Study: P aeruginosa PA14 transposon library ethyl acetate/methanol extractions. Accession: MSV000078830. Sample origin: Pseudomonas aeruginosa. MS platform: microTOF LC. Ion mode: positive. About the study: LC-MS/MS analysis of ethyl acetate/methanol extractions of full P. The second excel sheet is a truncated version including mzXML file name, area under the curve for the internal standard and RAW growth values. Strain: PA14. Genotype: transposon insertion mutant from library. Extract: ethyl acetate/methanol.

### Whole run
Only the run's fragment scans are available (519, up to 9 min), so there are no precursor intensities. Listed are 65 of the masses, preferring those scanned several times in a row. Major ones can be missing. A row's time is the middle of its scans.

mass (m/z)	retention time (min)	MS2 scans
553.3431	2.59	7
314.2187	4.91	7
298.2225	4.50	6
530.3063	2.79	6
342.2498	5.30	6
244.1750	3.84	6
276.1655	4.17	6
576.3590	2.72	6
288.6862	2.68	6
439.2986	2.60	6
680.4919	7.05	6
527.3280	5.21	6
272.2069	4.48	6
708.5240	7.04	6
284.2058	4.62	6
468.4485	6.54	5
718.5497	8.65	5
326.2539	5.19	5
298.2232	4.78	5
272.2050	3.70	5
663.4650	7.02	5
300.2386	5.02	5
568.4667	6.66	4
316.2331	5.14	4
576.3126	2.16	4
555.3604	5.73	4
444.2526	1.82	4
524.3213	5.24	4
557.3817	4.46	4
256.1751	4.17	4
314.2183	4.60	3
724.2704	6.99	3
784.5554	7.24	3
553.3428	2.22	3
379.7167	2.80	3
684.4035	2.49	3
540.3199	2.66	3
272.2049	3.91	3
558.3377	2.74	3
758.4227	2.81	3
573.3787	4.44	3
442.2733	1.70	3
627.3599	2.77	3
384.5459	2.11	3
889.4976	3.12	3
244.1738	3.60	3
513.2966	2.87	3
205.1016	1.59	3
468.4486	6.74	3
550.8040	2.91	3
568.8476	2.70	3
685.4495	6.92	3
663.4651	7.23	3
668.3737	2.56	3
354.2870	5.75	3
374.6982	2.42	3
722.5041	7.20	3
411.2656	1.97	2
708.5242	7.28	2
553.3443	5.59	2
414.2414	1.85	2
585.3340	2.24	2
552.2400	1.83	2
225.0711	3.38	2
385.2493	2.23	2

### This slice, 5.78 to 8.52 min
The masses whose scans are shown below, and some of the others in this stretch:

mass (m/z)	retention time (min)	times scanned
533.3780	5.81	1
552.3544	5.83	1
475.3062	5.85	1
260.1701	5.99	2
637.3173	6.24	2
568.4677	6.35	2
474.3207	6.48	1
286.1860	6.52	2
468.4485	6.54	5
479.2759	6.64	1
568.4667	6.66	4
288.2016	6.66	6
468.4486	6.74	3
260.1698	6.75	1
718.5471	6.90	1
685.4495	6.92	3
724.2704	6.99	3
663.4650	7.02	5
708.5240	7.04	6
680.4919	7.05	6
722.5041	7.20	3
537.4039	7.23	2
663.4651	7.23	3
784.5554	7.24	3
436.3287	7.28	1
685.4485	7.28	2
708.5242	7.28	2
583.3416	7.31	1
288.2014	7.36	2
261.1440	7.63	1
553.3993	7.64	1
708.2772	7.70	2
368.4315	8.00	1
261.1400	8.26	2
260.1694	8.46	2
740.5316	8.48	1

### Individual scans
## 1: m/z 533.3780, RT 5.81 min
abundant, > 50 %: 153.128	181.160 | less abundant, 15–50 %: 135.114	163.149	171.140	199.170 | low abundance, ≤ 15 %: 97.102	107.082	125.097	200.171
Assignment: [M+H]+ of C28H52O9; a weak lead is CCCCCCCCCC(CC(=O)OC(CCCCCCC)CC(=O)O)OC1OC(C)C(O)C(O)C1O or something close to it. Confidence 0.52. Class: Fatty Acyls.
Peaks:
  97.102 C7H13+
  125.097 C8H13O+
  153.128 C10H17O+
  163.149 C12H19+
  181.160 C12H21O+
  199.170 C12H23O2+
Candidates for C28H52O9 [M+H]+, with the chance of each:
  CCCCCCCCCC(CC(=O)OC(CCCCCCC)CC(=O)O)OC1OC(C)C(O)C(O)C1O 0.26
  CCCCCCCCCC(CC(=O)O)OC(=O)CC(CCCCCCC)OC1OC(C)C(O)C(O)C1O 0.18
  none of these 0.56

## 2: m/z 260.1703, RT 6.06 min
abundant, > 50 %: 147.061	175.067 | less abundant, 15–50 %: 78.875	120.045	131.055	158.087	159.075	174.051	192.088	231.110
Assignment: Probably not a sample metabolite as such: calcium adduct ion, CaC15H26N+. This scan alone may not settle the call. Confidence 0.71.

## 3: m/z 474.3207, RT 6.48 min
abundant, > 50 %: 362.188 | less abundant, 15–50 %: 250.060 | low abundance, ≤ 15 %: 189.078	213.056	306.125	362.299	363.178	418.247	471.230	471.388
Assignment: Best ion formula, uncertain: C28H45NO3P+. Confidence 0.83.
Peaks:
  250.060 C12H13NO3P+
  306.125 C16H21NO3P+ (loss of C12H24)
  362.188 C20H29NO3P+ (loss of C8H16)
  418.247 C24H37NO3P+ (loss of C4H8)
Candidates for C28H44NO3P [M+H]+, with the chance of each:
  CC(C)(C)c1ccc(OP(N)(=O)Oc2ccc(C(C)(C)C)cc2C(C)(C)C)c(C(C)(C)C)c1 (in silico) 0.15
  none of these 0.85

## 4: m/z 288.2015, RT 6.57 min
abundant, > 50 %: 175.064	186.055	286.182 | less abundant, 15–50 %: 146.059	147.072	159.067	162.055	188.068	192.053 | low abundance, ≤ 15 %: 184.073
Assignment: Probably not a sample metabolite as such: magnesium adduct ion, MgC14H29N2ONa+. Confidence 0.58.

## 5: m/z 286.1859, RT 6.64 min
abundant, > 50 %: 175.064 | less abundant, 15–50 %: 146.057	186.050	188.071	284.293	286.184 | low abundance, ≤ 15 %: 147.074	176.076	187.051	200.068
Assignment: Probably not a sample metabolite as such: calcium adduct ion, CaC15H29NNa+. Confidence 0.79.

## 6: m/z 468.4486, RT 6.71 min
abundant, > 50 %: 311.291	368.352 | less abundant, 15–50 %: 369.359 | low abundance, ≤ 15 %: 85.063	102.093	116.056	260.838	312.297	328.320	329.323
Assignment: [M+H]+ of C29H57NO3; a weak lead is CCCCCCCCCCCCCCCCCC(=O)OCCN1C(C)(C)CC(O)CC1(C)C or something close to it. Confidence 0.67.
Peaks:
  85.063 C5H9O+
  311.291 C20H39O2+ (loss of C9H19NO)
  328.320 C20H42NO2+ (loss of C9H16O)
  368.352 C23H46NO2+ (loss of C6H12O)

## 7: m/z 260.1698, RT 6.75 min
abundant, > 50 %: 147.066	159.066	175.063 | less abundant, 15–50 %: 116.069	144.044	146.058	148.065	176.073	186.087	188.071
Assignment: Probably not a sample metabolite as such: calcium adduct ion, CaC15H26N+. This scan alone may not settle the call. Confidence 0.72.

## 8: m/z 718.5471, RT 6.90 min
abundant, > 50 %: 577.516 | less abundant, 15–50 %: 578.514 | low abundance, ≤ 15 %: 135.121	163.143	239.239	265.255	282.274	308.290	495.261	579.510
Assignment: Best ion formula, uncertain: C39H77NO8P+. Confidence 0.56.
Peaks:
  239.239 C16H31O+
  265.255 C18H33O+
  577.516 C37H69O4+ (loss of C2H8NO4P)
  578.514 C36H68NO4+ (loss of C3H9O4P)
  579.510 C33H72O5P+ (loss of C6H5NO3)

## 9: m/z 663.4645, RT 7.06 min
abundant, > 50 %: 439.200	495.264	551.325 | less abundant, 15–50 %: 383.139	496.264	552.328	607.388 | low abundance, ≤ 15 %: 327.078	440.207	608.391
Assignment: [M+H]+ of C42H63O4P, probably Tris(2,4-di-tert-butylphenyl)phosphate, CC(C)(C)c1ccc(OP(=O)(Oc2ccc(C(C)(C)C)cc2C(C)(C)C)Oc2ccc(C(C)(C)C)cc2C(C)(C)C)c(C(C)(C)C)c1. Confidence 0.84. Class: Organic phosphoric acids and derivatives.
Peaks:
  383.139 C22H24O4P+
  439.200 C26H32O4P+
  495.264 C30H40O4P+ (loss of C12H24)
  551.325 C34H48O4P+ (loss of C8H16)
  607.388 C38H56O4P+ (loss of C4H8)
Candidates for C42H63O4P [M+H]+, with the chance of each:
  Tris(2,4-di-tert-butylphenyl)phosphate, CC(C)(C)c1ccc(OP(=O)(Oc2ccc(C(C)(C)C)cc2C(C)(C)C)Oc2ccc(C(C)(C)C)cc2C(C)(C)C)c(C(C)(C)C)c1 0.84
  none of these 0.16

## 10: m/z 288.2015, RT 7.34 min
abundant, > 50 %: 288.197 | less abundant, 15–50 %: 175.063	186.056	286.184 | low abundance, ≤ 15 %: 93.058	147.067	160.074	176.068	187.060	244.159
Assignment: Probably not a sample metabolite as such: magnesium adduct ion, MgC14H29N2ONa+. Confidence 0.58.

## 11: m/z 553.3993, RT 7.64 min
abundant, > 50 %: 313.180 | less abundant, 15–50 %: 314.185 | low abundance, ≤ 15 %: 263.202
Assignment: Best ion formula, uncertain: C30H58NaO5S+. Confidence 0.67.
Candidates for C30H58O5S [M+Na]+, with the chance of each:
  Didodecyl 3,3'-sulphinylbispropionate, CCCCCCCCCCCCOC(=O)CC[S+]([O-])CCC(=O)OCCCCCCCCCCCC 0.35
  none of these 0.65

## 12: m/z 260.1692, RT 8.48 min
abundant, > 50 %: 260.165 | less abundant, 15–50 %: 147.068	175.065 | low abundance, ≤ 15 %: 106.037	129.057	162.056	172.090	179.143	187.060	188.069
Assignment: Probably not a sample metabolite as such: calcium adduct ion, CaC15H26N+. This scan alone may not settle the call. Confidence 0.67.

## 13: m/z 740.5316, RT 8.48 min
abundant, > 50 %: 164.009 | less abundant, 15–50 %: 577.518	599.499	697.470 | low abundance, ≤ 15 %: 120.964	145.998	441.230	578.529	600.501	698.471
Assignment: Best ion formula, uncertain: C41H75NO8P+. This scan alone may not settle the call. Confidence 0.70.
Peaks:
  164.009 C4H7NO4P+
  577.518 C37H69O4+ (loss of C4H6NO4P)
  600.501 C38H66NO4+ (loss of C3H9O4P)
  698.471 C38H69NO8P+ (loss of C3H6)

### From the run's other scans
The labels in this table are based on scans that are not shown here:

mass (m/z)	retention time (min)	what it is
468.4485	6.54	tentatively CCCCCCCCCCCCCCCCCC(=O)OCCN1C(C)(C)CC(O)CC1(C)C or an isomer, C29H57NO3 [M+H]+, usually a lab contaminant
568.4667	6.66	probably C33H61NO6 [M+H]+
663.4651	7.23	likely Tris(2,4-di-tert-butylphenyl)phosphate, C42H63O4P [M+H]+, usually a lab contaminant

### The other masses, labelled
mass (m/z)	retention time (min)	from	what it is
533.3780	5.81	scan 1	tentatively CCCCCCCCCC(CC(=O)OC(CCCCCCC)CC(=O)O)OC1OC(C)C(O)C(O)C1O or an isomer, C28H52O9 [M+H]+
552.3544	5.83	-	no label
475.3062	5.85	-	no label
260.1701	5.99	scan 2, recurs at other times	probably a calcium adduct ion (perhaps background, or a peak's tail)
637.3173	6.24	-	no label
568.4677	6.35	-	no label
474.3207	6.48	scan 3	tentatively C28H45NO3P+
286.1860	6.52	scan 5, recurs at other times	probably a calcium adduct ion (perhaps background, or a peak's tail)
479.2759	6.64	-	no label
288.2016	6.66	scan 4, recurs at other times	probably a magnesium adduct ion (perhaps background, or a peak's tail)
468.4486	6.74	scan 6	tentatively CCCCCCCCCCCCCCCCCC(=O)OCCN1C(C)(C)CC(O)CC1(C)C or an isomer, C29H57NO3 [M+H]+, usually a lab contaminant
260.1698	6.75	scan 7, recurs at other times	probably a calcium adduct ion (perhaps background, or a peak's tail)
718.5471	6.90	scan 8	tentatively C39H77NO8P+
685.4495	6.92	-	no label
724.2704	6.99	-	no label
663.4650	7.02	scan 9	likely Tris(2,4-di-tert-butylphenyl)phosphate, C42H63O4P [M+H]+, usually a lab contaminant
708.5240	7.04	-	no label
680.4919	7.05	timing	probably [M+NH4]+ of the molecule that gives 663.4650 (likely Tris(2,4-di-tert-butylphenyl)phosphate), usually a lab contaminant
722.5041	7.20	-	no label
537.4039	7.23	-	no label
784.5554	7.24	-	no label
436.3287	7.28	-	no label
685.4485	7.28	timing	probably [M+Na]+ of the molecule that gives 663.4651 (likely Tris(2,4-di-tert-butylphenyl)phosphate), usually a lab contaminant
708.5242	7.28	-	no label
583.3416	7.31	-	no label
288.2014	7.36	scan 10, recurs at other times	probably a magnesium adduct ion (perhaps background, or a peak's tail)
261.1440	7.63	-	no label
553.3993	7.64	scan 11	tentatively C30H58NaO5S+
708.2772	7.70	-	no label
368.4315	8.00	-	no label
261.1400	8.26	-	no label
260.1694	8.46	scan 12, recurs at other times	probably a calcium adduct ion (perhaps background, or a peak's tail)
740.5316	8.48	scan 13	tentatively C41H75NO8P+

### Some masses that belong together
- At 7.02 min, 2 masses probably come from one molecule, likely Tris(2,4-di-tert-butylphenyl)phosphate (C42H63O4P), usually a lab contaminant: 663.4650 [M+H]+ and 680.4919 [M+NH4]+.
- At 7.23 min, 2 masses probably come from one molecule, likely Tris(2,4-di-tert-butylphenyl)phosphate (C42H63O4P), usually a lab contaminant: 663.4651 [M+H]+ and 685.4485 [M+Na]+.